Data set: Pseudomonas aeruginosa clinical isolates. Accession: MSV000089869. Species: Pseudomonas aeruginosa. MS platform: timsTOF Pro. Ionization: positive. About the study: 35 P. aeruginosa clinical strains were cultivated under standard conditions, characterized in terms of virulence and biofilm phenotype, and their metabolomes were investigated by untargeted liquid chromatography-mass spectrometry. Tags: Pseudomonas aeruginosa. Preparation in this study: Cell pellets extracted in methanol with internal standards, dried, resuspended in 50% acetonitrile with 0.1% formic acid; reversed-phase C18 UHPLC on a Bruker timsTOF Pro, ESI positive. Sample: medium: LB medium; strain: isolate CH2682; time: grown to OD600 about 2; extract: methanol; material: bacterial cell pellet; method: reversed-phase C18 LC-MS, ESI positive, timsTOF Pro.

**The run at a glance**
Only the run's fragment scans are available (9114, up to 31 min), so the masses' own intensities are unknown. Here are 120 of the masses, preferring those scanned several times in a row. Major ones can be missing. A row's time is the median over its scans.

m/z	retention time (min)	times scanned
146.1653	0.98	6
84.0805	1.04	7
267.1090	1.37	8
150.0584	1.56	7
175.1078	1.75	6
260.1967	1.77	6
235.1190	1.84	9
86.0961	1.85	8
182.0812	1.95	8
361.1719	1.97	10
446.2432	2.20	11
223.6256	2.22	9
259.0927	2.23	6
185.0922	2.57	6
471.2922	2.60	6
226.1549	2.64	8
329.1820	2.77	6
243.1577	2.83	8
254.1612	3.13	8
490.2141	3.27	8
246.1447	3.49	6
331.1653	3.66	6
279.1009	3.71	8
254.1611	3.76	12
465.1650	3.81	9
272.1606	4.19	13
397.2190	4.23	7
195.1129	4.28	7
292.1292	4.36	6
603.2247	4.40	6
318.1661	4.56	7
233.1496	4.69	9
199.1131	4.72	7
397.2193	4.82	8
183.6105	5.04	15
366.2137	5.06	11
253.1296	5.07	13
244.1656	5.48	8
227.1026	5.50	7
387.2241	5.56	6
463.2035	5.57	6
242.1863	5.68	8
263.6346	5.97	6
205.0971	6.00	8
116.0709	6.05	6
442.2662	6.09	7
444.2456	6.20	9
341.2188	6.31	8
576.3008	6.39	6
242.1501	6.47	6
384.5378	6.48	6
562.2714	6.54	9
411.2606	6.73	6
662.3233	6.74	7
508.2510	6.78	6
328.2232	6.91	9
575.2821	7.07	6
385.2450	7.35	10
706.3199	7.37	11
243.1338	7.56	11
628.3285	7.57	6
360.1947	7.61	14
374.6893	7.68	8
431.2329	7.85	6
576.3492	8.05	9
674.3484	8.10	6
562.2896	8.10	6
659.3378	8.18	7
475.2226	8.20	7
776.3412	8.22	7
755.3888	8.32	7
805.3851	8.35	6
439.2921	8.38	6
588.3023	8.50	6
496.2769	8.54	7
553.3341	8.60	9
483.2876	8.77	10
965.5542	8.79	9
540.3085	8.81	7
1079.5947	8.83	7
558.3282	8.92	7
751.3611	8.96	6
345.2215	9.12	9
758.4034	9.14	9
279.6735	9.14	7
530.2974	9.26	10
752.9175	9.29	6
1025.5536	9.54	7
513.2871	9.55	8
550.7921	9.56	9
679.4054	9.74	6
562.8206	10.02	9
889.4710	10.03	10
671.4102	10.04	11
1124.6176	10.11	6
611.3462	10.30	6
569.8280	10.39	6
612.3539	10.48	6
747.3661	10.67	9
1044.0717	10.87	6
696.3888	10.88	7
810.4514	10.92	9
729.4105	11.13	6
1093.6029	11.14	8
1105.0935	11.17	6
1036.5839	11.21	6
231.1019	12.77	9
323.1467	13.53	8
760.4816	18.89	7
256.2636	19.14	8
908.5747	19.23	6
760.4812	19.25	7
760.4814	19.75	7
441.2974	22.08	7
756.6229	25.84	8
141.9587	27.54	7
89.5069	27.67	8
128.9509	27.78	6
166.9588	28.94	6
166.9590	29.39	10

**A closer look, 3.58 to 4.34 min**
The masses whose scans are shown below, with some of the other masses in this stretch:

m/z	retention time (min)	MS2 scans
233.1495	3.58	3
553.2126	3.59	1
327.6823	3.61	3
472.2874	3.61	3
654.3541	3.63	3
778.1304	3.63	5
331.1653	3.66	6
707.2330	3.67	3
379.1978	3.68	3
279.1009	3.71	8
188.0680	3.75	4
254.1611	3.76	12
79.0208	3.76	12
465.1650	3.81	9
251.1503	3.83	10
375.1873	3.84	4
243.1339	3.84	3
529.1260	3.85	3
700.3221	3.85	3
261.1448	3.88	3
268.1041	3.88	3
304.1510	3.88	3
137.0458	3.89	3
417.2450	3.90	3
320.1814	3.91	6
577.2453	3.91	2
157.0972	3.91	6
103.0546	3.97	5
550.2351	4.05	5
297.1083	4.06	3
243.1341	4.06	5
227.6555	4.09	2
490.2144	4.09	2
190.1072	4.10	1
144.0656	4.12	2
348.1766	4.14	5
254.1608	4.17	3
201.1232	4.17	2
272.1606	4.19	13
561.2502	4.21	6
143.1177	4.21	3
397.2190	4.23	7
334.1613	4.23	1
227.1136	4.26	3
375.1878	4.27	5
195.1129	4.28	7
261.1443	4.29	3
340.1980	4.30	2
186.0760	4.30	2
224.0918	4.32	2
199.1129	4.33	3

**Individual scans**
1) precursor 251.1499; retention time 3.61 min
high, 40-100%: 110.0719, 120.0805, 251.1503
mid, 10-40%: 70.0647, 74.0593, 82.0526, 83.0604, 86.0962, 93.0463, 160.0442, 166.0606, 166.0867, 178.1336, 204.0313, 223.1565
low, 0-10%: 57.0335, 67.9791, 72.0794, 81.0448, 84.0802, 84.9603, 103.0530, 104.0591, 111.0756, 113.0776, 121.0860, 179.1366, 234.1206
Ion C12H19N4O2+, likely [M+H]+ of C12H18N4O2; structure open. Likely class: Carboxylic acids and derivatives.
Peak formulas, by exact mass: 57.0335: C3H5O+ | 70.0647: C4H8N+ | 74.0593: C3H8NO+ | 81.0448: C4H5N2+ | 83.0604: C4H7N2+ | 84.0802: C5H10N+ | 86.0962: C5H12N+ | 110.0719: C5H8N3+ | 120.0805: C8H10N+ | 166.0606: C7H8N3O2+ | 166.0867: C9H12NO2+ | 178.1336: C10H16N3+ | 223.1565: C11H19N4O+ | 251.1503: C12H19N4O2+ (precursor)
Candidates for C12H18N4O2 [M+H]+, with the chance of each: 0.44 Cyclo(histidyl-leucyl), CC(C)CC1NC(=O)C(Cc2cnc[nH]2)NC1=O | 0.56 not listed

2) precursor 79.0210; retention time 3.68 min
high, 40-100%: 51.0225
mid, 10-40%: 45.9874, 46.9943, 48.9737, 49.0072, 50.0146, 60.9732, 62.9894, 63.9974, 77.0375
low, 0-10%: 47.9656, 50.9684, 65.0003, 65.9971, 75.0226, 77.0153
Ion formula probably C2H7OS+. This scan alone may not settle the call.

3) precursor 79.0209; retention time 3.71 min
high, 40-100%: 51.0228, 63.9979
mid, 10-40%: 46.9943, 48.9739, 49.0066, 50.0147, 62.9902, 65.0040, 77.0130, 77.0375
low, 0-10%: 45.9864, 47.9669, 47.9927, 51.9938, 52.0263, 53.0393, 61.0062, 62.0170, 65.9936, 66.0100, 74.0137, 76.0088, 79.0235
Ion formula probably C2H7OS+. This scan alone may not settle the call.

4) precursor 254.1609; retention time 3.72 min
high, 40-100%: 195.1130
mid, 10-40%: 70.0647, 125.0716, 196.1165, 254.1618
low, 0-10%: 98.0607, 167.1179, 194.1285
[M+H]+ of C11H19N5O2; a weak lead is Verpacamide A, NC(N)=NCCCC1NC(=O)C2CCCN2C1=O or something close to it. Likely class: Carboxylic acids and derivatives.
Peak formulas, by exact mass: 70.0647: C4H8N+ | 98.0607: C5H8NO+ | 125.0716: C6H9N2O+ | 167.1179: C9H15N2O+ | 194.1285: C10H16N3O+ | 195.1130: C10H15N2O2+ | 254.1618: C11H20N5O2+ (precursor)

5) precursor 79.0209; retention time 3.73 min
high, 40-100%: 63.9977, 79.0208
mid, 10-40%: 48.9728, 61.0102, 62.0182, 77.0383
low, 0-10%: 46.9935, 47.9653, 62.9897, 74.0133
Ion formula probably C2H7OS+. This spectrum alone may not be enough to confirm it.
Peak formulas, by exact mass: 61.0102: C2H5S+ | 62.9897: CH3OS+ | 79.0208: C2H7OS+ (precursor)
Candidates for C2H6OS [M+H]+, with the chance of each: 0.10 Dimethyl sulfoxide, C[S+](C)[O-] | 0.90 not listed

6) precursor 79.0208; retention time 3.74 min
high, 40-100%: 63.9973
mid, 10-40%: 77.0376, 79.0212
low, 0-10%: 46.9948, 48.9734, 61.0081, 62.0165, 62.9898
[M+H]+ of C2H6OS; best candidate, uncertain: Dimethyl sulfoxide, C[S+](C)[O-]. This spectrum alone may not be enough to confirm it.
Peak formulas, by exact mass: 46.9948: CH3S+ | 48.9734: HOS+ | 62.9898: CH3OS+ | 79.0212: C2H7OS+ (precursor)
Candidates for C2H6OS [M+H]+, with the chance of each: 0.59 Dimethyl sulfoxide, C[S+](C)[O-] | 0.41 not listed

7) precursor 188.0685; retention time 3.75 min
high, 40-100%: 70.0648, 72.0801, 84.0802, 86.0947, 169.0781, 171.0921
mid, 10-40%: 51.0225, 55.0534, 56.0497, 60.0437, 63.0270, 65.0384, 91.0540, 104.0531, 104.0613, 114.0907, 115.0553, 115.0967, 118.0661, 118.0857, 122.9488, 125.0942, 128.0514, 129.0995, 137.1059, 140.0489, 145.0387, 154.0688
Ion formula probably C9H11NNaO2+. This scan alone may not settle the call.

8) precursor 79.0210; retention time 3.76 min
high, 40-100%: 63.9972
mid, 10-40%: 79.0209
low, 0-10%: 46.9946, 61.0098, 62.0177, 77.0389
Ion formula probably C2H7OS+. This spectrum alone may not be enough to confirm it.
Peak formulas, by exact mass: 46.9946: CH3S+ | 61.0098: C2H5S+ | 79.0209: C2H7OS+ (precursor)
Candidates for C2H6OS [M+H]+, with the chance of each: 0.10 Dimethyl sulfoxide, C[S+](C)[O-] | 0.04 2-Mercaptoethanol, OCCS | 0.86 not listed

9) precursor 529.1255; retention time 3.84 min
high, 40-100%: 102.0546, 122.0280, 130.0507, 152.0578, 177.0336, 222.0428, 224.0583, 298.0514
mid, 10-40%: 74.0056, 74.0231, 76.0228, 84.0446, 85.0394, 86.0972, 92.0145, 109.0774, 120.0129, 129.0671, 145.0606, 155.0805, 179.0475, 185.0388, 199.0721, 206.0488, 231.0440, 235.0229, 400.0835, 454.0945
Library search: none. Formula: undetermined. Precursor loses C2H5NO2 to 454.0945, C5H7NO3 to 400.0835. By mass alone: 145.0606 C5H9N2O3+, 102.0546 C4H8NO2+, 85.0394 C3H5N2O+, 84.0446 C4H6NO+, 74.0231 C2H4NO2+. Possible markers: 84.0446 (glutamate or glutamine fragment).

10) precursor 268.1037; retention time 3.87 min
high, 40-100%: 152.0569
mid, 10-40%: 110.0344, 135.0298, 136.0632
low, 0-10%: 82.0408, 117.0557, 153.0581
Formula C10H13N5O4, ion [M+H]+. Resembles 2'-Deoxyguanosine (Nc1nc(=O)c2ncn(C3CC(O)C(CO)O3)c2[nH]1) but not peak for peak; possibly an isomer. Class: Purine nucleosides.
Peak formulas, by exact mass: 82.0408: C3H4N3+ | 110.0344: C4H4N3O+ | 117.0557: C5H9O3+ | 135.0298: C5H3N4O+ | 152.0569: C5H6N5O+

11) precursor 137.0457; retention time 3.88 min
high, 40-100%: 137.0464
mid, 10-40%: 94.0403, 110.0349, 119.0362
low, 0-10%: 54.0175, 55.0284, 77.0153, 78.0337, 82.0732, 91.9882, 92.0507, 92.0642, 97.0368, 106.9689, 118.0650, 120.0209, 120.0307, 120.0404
Ion C5H5N4O+, likely [M+H]+ of C5H4N4O; structure open.
Peak formulas, by exact mass: 55.0284: C2H3N2+ | 94.0403: C4H4N3+ | 110.0349: C4H4N3O+ | 119.0362: C5H3N4+ | 137.0464: C5H5N4O+ (precursor)
Candidates for C5H4N4O [M+H]+, with the chance of each: 0.18 Hypoxanthine, Oc1ncnc2nc[nH]c12 | 0.09 Allopurinol, Oc1ncnc2n[nH]cc12 | 0.03 4-amino-1H-imidazole-5-carbonyl cyanide, N#CC(=O)c1[nH]cnc1N | 0.70 not listed

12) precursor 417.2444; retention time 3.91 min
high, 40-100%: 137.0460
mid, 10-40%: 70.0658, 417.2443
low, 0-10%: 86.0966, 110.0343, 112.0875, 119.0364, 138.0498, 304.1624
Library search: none. Formula: undetermined. By mass alone: 137.0460 C5H5N4O+, 70.0658 C4H8N+. Possible markers: 70.0658 (proline immonium).

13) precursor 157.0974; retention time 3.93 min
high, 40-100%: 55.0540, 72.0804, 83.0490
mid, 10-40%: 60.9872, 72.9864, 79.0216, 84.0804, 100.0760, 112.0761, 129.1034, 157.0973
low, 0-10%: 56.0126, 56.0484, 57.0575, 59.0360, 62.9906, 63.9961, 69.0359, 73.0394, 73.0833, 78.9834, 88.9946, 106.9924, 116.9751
Ion C7H13N2O2+, likely [M+H]+ of C7H12N2O2; structure open. Likely class: Carboxylic acids and derivatives.
Peak formulas, by exact mass: 55.0540: C4H7+ | 56.0126: C2H2NO+ | 72.0804: C4H10N+ | 73.0394: C2H5N2O+ | 83.0490: C5H7O+ | 84.0804: C5H10N+ | 100.0760: C5H10NO+ | 112.0761: C6H10NO+ | 157.0973: C7H13N2O2+ (precursor)

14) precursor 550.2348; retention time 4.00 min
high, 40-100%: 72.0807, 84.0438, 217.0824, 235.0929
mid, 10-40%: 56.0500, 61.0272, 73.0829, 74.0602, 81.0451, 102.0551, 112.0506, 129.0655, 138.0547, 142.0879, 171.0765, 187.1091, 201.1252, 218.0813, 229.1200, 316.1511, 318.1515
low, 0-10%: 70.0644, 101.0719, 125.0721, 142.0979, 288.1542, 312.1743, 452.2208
Ion C21H36N5O12+, likely [M+H]+ of C21H35N5O12; structure open. Likely class: Carboxylic acids and derivatives.
Peak formulas, by exact mass: 56.0500: C3H6N+ | 70.0644: C4H8N+ | 72.0807: C4H10N+ | 74.0602: C3H8NO+ | 81.0451: C4H5N2+ | 84.0438: C4H6NO+ | 101.0719: C4H9N2O+ | 102.0551: C4H8NO2+ | 112.0506: C4H6N3O+ | 129.0655: C5H9N2O2+ | 138.0547: C7H8NO2+ | 142.0979: C6H12N3O+ | 171.0765: C7H11N2O3+ | 217.0824: C8H13N2O5+ | 218.0813: C12H12NO3+ | 235.0929: C8H15N2O6+ | 316.1511: C13H22N3O6+ | 318.1515: C9H24N3O9+
Candidates for C21H35N5O12 [M+H]+, with the chance of each: 0.13 CC(C)C(NC(=O)C(CC(=O)O)NC(=O)C(N)C(C)O)C(=O)NC(CCC(=O)O)C(=O)NC(CO)C(=O)O (in silico) | 0.87 not listed

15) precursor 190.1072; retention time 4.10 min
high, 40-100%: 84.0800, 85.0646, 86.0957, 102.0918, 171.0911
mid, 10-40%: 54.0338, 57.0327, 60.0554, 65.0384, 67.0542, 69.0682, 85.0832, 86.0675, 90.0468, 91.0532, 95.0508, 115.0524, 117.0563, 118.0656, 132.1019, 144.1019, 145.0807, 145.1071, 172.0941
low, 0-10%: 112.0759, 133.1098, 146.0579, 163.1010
Composition C8H16NO4+; not identified further.
Peak formulas, by exact mass: 54.0338: C3H4N+ | 57.0327: C3H5O+ | 65.0384: C5H5+ | 67.0542: C5H7+ | 84.0800: C5H10N+ | 85.0646: C5H9O+ | 86.0957: C5H12N+ | 90.0468: C7H6+• | 102.0918: C5H12NO+ | 112.0759: C6H10NO+ | 118.0656: C8H8N+ | 132.1019: C6H14NO2+ | 144.1019: C7H14NO2+

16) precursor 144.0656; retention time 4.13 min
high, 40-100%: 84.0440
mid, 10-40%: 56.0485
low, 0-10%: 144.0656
Ion formula probably C6H10NO3+. May be an in-source fragment.
Peak formulas, by exact mass: 84.0440: C4H6NO+ | 144.0656: C6H10NO3+ (precursor)

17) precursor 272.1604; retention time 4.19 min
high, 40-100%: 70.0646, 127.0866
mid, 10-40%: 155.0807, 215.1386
[M+H]+ of C12H21N3O4; a weak lead is Gly-Pro-Val, CC(C)C(NC(=O)C1CCCN1C(=O)CN)C(=O)O or something close to it. Likely class: Polypeptides.
Peak formulas, by exact mass: 70.0646: C4H8N+ | 127.0866: C6H11N2O+ | 155.0807: C7H11N2O2+ | 215.1386: C10H19N2O3+

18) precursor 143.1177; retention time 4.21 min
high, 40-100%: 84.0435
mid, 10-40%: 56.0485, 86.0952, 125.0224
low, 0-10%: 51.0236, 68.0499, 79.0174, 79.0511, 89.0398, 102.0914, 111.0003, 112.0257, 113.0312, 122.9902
Composition C7H15N2O+; not identified further. May be an in-source fragment.
Peak formulas, by exact mass: 51.0236: C4H3+ | 68.0499: C4H6N+ | 84.0435: C4H6NO+ | 102.0914: C5H12NO+

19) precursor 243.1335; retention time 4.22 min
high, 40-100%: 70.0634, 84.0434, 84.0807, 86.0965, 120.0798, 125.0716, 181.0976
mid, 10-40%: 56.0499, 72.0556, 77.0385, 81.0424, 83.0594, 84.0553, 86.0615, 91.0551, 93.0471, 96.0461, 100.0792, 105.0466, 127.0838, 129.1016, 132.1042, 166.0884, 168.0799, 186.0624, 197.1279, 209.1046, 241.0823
Ion formula probably C11H19N2O4+.

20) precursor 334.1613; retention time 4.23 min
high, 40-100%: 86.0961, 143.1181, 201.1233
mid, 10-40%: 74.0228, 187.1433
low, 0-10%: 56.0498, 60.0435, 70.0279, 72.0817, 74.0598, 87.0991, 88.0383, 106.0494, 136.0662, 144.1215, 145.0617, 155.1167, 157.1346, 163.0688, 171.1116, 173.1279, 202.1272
Ion C13H24N3O7+, likely [M+H]+ of C13H23N3O7; structure open.
Peak formulas, by exact mass: 56.0498: C3H6N+ | 60.0435: C2H6NO+ | 70.0279: C3H4NO+ | 72.0817: C4H10N+ | 74.0228: C2H4NO2+ | 74.0598: C3H8NO+ | 86.0961: C5H12N+ | 106.0494: C3H8NO3+ | 143.1181: C7H15N2O+ | 145.0617: C5H9N2O3+ | 157.1346: C8H17N2O+ | 173.1279: C8H17N2O2+ | 187.1433: C9H19N2O2+ | 201.1233: C9H17N2O3+

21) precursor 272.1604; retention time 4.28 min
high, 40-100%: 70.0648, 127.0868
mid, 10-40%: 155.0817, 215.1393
[M+H]+ of C12H21N3O4; a weak lead is Gly-Pro-Val, CC(C)C(NC(=O)C1CCCN1C(=O)CN)C(=O)O or something close to it. Likely class: Polypeptides.
Peak formulas, by exact mass: 70.0648: C4H8N+ | 127.0868: C6H11N2O+ | 155.0817: C7H11N2O2+ | 215.1393: C10H19N2O3+

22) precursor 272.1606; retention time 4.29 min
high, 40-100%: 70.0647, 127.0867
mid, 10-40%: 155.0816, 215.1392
[M+H]+ of C12H21N3O4; a weak lead is Gly-Pro-Val, CC(C)C(NC(=O)C1CCCN1C(=O)CN)C(=O)O or something close to it. Likely class: Polypeptides.
Peak formulas, by exact mass: 70.0647: C4H8N+ | 127.0867: C6H11N2O+ | 155.0816: C7H11N2O2+ | 215.1392: C10H19N2O3+

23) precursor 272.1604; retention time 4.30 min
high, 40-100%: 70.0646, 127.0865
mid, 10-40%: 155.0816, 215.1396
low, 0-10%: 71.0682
[M+H]+ of C12H21N3O4; a weak lead is Gly-Pro-Val, CC(C)C(NC(=O)C1CCCN1C(=O)CN)C(=O)O or something close to it. Likely class: Polypeptides.
Peak formulas, by exact mass: 70.0646: C4H8N+ | 127.0865: C6H11N2O+ | 155.0816: C7H11N2O2+ | 215.1396: C10H19N2O3+

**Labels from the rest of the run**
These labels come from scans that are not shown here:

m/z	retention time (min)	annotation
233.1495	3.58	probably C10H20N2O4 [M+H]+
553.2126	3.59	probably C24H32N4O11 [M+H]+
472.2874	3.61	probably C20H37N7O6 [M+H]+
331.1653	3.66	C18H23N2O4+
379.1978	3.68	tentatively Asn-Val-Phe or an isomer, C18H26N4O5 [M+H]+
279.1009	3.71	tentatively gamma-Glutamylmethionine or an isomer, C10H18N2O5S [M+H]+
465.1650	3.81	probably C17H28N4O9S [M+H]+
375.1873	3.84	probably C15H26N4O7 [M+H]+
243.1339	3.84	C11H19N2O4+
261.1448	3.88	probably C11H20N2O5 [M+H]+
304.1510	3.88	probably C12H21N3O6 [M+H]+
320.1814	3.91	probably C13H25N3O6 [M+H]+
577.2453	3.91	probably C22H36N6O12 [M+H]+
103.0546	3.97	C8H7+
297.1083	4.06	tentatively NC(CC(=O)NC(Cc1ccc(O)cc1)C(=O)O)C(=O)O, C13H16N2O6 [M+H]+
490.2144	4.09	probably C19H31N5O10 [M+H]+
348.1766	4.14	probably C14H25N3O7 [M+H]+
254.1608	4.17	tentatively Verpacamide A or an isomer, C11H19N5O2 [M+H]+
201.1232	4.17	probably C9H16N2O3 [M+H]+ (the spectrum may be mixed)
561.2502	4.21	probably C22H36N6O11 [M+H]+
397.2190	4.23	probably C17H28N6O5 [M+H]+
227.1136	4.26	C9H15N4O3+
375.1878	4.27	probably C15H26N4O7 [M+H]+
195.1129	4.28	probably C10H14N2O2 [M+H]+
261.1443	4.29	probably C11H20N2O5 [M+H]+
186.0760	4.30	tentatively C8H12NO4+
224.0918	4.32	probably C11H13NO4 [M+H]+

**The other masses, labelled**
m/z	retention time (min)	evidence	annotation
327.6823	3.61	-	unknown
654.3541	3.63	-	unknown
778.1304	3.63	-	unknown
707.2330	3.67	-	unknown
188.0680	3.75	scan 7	tentatively C9H11NNaO2+
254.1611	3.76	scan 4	tentatively Verpacamide A or an isomer, C11H19N5O2 [M+H]+
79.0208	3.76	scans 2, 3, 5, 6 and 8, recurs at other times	tentatively Dimethyl sulfoxide, C2H6OS [M+H]+, usually a lab contaminant (perhaps background, or a peak's tail)
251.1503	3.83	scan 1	probably C12H18N4O2 [M+H]+
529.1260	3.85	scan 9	unknown
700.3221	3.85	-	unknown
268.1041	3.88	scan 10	tentatively 2'-Deoxyguanosine or an isomer, C10H13N5O4 [M+H]+
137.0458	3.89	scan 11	probably C5H4N4O [M+H]+
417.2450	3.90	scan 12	unknown
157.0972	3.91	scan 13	probably C7H12N2O2 [M+H]+
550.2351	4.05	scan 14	probably C21H35N5O12 [M+H]+
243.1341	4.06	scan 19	tentatively C11H19N2O4+
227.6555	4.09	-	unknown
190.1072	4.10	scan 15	C8H16NO4+
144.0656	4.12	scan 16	tentatively C6H10NO3+
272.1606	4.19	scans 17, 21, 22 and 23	tentatively Gly-Pro-Val or an isomer, C12H21N3O4 [M+H]+
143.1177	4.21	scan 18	C7H15N2O+
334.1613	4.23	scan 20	probably C13H23N3O7 [M+H]+
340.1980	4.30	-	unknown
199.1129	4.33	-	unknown